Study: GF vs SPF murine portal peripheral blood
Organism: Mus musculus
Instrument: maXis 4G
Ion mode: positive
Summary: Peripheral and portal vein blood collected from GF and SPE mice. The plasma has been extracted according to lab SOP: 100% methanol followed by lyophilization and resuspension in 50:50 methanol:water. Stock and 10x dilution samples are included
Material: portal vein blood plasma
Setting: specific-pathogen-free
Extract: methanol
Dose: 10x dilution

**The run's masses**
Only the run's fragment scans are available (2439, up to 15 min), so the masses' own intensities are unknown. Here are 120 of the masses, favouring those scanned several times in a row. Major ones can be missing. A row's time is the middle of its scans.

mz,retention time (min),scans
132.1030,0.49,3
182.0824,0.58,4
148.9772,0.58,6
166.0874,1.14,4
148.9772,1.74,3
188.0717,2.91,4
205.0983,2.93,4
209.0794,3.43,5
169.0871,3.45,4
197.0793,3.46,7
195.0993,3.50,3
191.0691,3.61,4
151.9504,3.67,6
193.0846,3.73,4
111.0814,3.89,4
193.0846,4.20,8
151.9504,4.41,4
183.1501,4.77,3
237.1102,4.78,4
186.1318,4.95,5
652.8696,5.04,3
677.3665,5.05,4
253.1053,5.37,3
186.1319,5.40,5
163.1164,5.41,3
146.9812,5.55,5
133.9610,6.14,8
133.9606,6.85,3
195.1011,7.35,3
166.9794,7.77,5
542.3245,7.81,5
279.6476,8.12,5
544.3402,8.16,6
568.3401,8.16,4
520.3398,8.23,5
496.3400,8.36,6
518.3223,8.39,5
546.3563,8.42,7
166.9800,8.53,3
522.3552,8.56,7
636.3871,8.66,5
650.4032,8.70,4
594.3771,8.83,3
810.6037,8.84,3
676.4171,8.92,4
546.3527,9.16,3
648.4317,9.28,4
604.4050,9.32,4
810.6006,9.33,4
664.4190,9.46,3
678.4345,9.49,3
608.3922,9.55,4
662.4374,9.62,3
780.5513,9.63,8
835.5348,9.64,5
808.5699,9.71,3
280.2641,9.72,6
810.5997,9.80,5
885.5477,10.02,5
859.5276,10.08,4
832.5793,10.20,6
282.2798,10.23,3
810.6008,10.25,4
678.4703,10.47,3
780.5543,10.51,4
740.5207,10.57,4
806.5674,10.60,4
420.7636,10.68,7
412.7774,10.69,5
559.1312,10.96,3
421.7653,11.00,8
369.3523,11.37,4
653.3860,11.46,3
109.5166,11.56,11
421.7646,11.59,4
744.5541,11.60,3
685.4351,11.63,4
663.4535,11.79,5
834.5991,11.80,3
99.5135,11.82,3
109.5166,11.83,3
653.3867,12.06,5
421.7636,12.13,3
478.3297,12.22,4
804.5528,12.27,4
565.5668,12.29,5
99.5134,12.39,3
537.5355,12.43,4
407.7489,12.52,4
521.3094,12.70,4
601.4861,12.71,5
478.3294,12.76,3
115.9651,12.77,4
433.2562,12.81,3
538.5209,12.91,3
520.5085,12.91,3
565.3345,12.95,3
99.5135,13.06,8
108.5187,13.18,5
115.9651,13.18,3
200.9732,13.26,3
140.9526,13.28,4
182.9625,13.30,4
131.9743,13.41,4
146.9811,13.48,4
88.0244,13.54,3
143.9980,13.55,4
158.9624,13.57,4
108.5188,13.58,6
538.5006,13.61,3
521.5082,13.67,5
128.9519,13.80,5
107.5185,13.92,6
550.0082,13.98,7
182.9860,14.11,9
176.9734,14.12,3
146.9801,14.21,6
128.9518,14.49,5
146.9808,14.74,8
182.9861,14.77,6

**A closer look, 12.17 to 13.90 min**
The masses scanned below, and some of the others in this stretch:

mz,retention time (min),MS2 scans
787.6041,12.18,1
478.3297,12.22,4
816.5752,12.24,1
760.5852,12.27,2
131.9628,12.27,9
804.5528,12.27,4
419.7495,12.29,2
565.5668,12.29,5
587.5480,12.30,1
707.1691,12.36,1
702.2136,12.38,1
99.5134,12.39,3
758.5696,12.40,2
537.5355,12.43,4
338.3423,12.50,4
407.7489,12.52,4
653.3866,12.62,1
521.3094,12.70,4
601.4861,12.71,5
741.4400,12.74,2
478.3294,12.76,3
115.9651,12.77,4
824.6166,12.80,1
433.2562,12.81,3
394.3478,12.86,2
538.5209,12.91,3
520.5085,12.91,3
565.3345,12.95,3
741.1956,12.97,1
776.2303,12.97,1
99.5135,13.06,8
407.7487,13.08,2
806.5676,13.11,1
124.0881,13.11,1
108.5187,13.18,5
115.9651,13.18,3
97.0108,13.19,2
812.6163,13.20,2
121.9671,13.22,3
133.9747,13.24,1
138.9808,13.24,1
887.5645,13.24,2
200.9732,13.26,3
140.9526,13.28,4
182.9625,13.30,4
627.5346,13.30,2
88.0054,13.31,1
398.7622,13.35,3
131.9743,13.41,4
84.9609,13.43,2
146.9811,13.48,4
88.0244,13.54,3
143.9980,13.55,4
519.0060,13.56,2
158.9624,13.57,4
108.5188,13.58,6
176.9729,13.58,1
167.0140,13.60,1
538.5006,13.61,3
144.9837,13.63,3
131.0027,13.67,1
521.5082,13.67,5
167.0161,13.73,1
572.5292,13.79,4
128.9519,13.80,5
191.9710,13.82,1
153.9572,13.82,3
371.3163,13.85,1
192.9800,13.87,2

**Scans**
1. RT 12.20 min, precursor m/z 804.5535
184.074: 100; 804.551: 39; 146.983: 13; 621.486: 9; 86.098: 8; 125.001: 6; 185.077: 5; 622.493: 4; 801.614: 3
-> Lipid PC 38:7 (C46H78NO8P, [M+H]+); chains and positions are not fixed. Confidence 0.94.
Peaks:
- m/z 86.098 C5H12N+
- m/z 125.001 C2H6O4P+
- m/z 184.074 C5H15NO4P+
- m/z 804.551 precursor

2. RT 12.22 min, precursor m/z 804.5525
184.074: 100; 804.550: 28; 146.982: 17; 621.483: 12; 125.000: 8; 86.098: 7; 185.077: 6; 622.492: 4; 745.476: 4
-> Lipid PC 38:7 (C46H78NO8P, [M+H]+); chains and positions are not fixed. Confidence 0.94.
Peaks:
- m/z 125.000 C2H6O4P+
- m/z 184.074 C5H15NO4P+
- m/z 804.550 precursor

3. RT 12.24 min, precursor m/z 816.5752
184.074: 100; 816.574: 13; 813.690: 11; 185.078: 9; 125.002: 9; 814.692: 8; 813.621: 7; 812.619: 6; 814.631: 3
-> Probably PC 36:3;O2, C44H82NO10P, as [M+H]+. A better scan would help confirm this. Confidence 0.76.
Peaks:
- m/z 184.074 C5H15NO4P+
- m/z 816.574 precursor

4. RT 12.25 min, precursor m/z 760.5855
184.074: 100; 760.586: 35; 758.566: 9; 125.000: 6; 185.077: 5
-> [M+H]+ of PC 34:1, C42H82NO8P (rule-based lipid annotation).
Peaks:
- m/z 125.000 C2H6O4P+
- m/z 184.074 C5H15NO4P+
- m/z 760.586 precursor

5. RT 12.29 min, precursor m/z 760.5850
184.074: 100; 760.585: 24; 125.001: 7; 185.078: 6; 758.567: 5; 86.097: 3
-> phosphatidylcholine; PC 34:1; C42H82NO8P; [M+H]+.
Peaks:
- m/z 125.001 C2H6O4P+
- m/z 184.074 C5H15NO4P+
- m/z 760.585 precursor

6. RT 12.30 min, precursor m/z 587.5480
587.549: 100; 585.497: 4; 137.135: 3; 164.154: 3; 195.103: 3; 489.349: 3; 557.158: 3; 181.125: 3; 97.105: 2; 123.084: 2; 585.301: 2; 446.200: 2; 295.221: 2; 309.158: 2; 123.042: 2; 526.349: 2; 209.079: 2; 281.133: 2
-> The ion is C36H72N2NaO2+. Another ion of the same compound would help confirm this.

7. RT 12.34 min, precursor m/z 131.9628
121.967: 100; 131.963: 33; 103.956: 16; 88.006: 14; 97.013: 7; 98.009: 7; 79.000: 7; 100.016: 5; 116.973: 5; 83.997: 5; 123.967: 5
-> Reads as inorganic or metal-containing ion. Confidence 0.80.

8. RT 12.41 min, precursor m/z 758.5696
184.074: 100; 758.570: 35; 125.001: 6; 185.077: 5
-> Level 3: PC 34:2 | C42H80NO8P | [M+H]+.
Peaks:
- m/z 125.001 C2H6O4P+
- m/z 184.074 C5H15NO4P+
- m/z 758.570 precursor

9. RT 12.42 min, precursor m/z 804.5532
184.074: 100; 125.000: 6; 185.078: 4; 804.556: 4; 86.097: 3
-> Fragments are those of a phosphatidylcholine. Mass fits PC 38:7, C46H78NO8P, as [M+H]+.
Peaks:
- m/z 125.000 C2H6O4P+
- m/z 184.074 C5H15NO4P+
- m/z 804.556 precursor

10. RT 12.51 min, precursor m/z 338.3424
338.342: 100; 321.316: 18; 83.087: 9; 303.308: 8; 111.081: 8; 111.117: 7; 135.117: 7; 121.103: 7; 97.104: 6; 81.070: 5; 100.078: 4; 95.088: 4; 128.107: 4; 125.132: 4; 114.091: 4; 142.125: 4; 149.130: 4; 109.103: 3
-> C22H44NO+; most likely C22H43NO as [M+H]+. No structure assigned. Confidence 0.96.
Peaks:
- m/z 81.070 C6H9+
- m/z 83.087 C6H11+
- m/z 111.081 C7H11O+
- m/z 111.117 C8H15+
- m/z 114.091 C6H12NO+
- m/z 121.103 C9H13+
- m/z 128.107 C7H14NO+
- m/z 135.117 C10H15+
- m/z 303.308 C22H39+ (H2O + NH3 lost)
- m/z 321.316 C22H41O+ (NH3 lost)
- m/z 338.342 precursor

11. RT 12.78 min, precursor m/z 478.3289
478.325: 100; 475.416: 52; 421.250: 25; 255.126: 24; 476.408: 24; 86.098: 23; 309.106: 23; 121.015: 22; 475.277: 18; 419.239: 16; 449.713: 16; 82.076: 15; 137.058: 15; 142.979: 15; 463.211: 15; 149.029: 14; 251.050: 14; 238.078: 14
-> Best ion formula, uncertain: C24H49NO6P+. A better scan would help confirm this.

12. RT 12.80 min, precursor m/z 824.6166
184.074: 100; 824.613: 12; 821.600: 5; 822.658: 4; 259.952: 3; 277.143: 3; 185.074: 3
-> Best ion formula, uncertain: C47H87NO8P+. Confidence 0.82. Likely class: Glycerophospholipids.
Peaks:
- m/z 184.074 C5H15NO4P+
- m/z 824.613 precursor

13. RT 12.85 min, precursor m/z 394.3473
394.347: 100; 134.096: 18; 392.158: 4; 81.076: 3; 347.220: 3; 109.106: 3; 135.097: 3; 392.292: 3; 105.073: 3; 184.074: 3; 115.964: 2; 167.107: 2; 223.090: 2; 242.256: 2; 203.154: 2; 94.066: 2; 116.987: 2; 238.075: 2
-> Best ion formula, uncertain: C28H44N+. A better scan would help confirm this.

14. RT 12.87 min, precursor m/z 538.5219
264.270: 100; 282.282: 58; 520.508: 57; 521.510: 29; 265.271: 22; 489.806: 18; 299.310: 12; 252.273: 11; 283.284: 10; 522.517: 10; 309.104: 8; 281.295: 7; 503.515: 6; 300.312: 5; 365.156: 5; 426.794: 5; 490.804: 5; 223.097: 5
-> Lipid: Cer 18:1;O2/16:0 (C34H67NO3, [M+H]+).
Peaks:
- m/z 264.270 C18H34N+
- m/z 282.282 C18H36NO+

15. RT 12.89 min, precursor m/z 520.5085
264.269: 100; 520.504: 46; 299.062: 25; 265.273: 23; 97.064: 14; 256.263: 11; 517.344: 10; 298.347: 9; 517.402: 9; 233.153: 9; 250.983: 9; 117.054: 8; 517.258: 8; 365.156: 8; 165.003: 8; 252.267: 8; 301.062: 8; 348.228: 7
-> Comes out with scan 14, and the two masses fit one molecule, C34H67NO3, as [M+H]+ there and [M+H-H2O]+ here. So this ion is probably C34H66NO2+.
Peaks:
- m/z 256.263 C16H34NO+
- m/z 264.269 C18H34N+
- m/z 298.347 C20H44N+

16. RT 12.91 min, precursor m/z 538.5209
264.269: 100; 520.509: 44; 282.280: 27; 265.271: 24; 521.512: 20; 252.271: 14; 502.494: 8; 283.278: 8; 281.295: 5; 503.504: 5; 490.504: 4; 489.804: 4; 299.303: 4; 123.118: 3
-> Fragments are those of a ceramide. Mass fits Cer 18:1;O2/16:0, C34H67NO3, as [M+H]+.
Peaks:
- m/z 252.271 C17H34N+
- m/z 264.269 C18H34N+
- m/z 282.280 C18H36NO+
- m/z 490.504 C33H64NO+ (CH4O2 lost)
- m/z 520.509 C34H66NO2+ (H2O lost)

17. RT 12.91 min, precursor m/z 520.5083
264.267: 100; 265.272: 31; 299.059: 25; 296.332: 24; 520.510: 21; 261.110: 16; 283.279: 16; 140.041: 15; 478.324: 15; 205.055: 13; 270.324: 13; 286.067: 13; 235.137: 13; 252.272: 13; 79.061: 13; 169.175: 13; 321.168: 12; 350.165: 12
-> Elutes with scan 14, and the two masses fit one molecule, C34H67NO3, as [M+H]+ there and [M+H-H2O]+ here. That would make the ion C34H66NO2+.

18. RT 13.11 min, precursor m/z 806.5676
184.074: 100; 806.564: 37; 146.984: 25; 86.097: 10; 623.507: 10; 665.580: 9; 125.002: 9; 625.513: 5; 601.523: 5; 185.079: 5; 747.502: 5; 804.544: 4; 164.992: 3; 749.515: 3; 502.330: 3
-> C46H81NO8P+; most likely C46H80NO8P as [M+H]+. No structure assigned. Confidence 0.86.
Peaks:
- m/z 86.097 C5H12N+
- m/z 146.984 C4H4O4P+
- m/z 184.074 C5H15NO4P+
- m/z 601.523 C39H69O4+
- m/z 747.502 C43H72O8P+ (C3H9N lost)

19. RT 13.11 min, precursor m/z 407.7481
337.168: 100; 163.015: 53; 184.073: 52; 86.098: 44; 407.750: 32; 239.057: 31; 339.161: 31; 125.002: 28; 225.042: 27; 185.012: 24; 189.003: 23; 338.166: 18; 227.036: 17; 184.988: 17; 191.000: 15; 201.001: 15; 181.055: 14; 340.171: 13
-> No confident match or formula.

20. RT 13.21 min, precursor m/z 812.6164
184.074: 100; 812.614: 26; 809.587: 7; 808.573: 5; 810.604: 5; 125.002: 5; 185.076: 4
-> [M+H]+ of PC 38:3, C46H86NO8P (rule-based lipid annotation). Only the total of carbons and double bonds is known.
Peaks:
- m/z 184.074 C5H15NO4P+
- m/z 812.614 precursor

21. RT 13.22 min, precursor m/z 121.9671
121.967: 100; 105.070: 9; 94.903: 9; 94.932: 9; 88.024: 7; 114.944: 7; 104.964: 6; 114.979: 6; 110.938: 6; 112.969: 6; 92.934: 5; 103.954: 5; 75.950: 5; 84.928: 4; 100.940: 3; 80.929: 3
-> Reads as inorganic or metal-containing ion. Confidence 0.65.

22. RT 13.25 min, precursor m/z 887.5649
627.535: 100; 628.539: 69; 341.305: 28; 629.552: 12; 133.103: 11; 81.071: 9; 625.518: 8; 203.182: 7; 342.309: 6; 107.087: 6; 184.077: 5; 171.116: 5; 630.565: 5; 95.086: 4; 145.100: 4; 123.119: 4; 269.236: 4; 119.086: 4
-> C47H84O13P+; most likely C47H83O13P as [M+H]+. No structure assigned. Confidence 0.95.
Peaks:
- m/z 95.086 C7H11+
- m/z 107.087 C8H11+
- m/z 133.103 C10H13+
- m/z 627.535 C41H71O4+
- m/z 629.552 C41H73O4+

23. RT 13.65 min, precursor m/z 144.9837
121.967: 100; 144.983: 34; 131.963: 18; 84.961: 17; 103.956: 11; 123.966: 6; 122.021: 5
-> Reads as inorganic or metal-containing ion. Confidence 0.80.

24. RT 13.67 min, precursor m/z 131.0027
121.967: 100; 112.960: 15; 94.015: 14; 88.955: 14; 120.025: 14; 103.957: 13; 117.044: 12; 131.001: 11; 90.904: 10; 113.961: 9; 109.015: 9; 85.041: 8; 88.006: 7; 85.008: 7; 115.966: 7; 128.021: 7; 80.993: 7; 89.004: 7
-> No confident match or formula.

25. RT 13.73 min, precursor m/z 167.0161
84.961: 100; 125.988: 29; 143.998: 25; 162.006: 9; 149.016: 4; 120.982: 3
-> Reads as manganese adduct ion (MnC6H10NO+). Confidence 0.63.

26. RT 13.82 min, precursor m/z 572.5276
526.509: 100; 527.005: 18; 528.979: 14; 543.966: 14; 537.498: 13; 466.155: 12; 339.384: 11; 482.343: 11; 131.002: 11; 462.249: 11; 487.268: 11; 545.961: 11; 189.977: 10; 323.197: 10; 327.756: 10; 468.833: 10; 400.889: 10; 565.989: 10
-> Reads as inorganic or metal-containing ion. Confidence 0.65.

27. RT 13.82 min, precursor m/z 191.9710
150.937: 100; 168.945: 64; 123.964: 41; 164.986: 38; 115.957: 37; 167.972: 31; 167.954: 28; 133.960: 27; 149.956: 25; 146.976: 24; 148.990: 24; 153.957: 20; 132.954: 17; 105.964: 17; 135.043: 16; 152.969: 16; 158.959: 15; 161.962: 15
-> Reads as inorganic or metal-containing ion. Confidence 0.65.

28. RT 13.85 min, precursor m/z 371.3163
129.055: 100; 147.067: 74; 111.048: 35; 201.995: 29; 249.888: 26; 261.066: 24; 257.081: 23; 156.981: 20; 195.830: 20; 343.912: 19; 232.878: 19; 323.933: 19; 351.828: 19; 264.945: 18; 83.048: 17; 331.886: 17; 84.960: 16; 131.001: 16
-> Best ion formula, uncertain: C22H43O4+. Much of the strong signal is not assigned to this ion.

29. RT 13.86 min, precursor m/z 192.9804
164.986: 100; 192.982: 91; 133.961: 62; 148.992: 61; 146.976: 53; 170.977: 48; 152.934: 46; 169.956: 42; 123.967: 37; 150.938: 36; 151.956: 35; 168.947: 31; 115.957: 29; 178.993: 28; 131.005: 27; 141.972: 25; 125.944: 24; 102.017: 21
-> Precursor loses CO to 164.986, CO2 to 148.992, CH2O2 to 146.976.

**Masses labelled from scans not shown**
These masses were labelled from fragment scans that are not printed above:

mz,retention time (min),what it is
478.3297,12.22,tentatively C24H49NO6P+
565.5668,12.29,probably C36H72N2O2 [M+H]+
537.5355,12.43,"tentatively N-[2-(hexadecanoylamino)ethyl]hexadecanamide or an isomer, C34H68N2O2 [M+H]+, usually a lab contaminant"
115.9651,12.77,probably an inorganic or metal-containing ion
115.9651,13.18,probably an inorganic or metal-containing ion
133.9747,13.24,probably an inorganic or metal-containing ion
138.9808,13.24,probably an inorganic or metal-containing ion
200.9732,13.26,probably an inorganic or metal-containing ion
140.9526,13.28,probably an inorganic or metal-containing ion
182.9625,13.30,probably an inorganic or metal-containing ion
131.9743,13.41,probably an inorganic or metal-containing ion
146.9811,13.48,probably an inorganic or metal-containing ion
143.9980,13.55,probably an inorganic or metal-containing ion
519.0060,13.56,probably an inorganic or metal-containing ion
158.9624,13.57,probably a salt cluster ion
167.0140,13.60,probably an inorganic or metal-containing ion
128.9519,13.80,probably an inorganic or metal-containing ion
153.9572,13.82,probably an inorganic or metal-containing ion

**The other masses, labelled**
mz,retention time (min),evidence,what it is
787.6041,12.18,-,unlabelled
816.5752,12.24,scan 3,"likely PC 36:3;O2, C44H82NO10P [M+H]+"
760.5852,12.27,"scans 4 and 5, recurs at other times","PC 34:1, C42H82NO8P [M+H]+ (perhaps background, or a peak's tail)"
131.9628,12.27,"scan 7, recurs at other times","probably an inorganic or metal-containing ion (perhaps background, or a peak's tail)"
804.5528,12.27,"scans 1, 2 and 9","PC 38:7, C46H78NO8P [M+H]+"
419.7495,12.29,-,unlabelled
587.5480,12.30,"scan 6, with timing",probably [M+Na]+ of the molecule that gives 565.5668 (C36H72N2O2)
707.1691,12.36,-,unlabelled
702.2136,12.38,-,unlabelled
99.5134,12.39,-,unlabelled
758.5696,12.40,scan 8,"PC 34:2, C42H80NO8P [M+H]+"
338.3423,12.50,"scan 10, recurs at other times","probably C22H43NO [M+H]+ (perhaps background, or a peak's tail)"
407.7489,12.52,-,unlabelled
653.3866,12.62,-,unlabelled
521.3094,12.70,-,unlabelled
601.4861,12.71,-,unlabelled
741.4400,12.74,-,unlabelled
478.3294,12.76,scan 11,tentatively C24H49NO6P+
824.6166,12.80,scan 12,tentatively C47H87NO8P+
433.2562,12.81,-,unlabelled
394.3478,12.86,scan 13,tentatively C28H44N+
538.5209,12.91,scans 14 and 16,"Cer 18:1;O2/16:0, C34H67NO3 [M+H]+"
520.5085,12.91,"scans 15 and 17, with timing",probably [M+H-H2O]+ of the molecule that gives 538.5209 (Cer 18:1;O2/16:0)
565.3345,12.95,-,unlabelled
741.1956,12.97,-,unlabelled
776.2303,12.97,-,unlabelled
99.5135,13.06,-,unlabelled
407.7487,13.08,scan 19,unlabelled
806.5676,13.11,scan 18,probably C46H80NO8P [M+H]+
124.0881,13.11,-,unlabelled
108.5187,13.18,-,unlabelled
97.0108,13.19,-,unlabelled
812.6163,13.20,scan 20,"PC 38:3, C46H86NO8P [M+H]+"
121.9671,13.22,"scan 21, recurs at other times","probably an inorganic or metal-containing ion (perhaps background, or a peak's tail)"
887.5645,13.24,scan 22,probably C47H83O13P [M+H]+
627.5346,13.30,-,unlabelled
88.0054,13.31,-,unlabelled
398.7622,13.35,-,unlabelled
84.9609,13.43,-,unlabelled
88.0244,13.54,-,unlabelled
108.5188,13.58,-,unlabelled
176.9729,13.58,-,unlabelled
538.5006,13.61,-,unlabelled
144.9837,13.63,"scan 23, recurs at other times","probably an inorganic or metal-containing ion (perhaps background, or a peak's tail)"
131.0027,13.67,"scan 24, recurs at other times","unlabelled (perhaps background, or a peak's tail)"
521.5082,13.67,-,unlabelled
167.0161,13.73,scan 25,probably a manganese adduct ion
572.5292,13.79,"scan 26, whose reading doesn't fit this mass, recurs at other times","unlabelled (perhaps background, or a peak's tail)"
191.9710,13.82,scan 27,probably an inorganic or metal-containing ion
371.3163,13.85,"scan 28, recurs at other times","tentatively C22H43O4+ (the spectrum may be mixed) (perhaps background, or a peak's tail)"
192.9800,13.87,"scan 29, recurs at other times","unlabelled (perhaps background, or a peak's tail)"

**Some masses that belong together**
- At 12.29 min, 2 masses probably come from one molecule, C36H72N2O2: 565.5668 [M+H]+ and 587.5480 [M+Na]+.
- At 12.91 min, 2 masses probably come from one molecule, Cer 18:1;O2/16:0 (C34H67NO3): 538.5209 [M+H]+ and 520.5085 [M+H-H2O]+.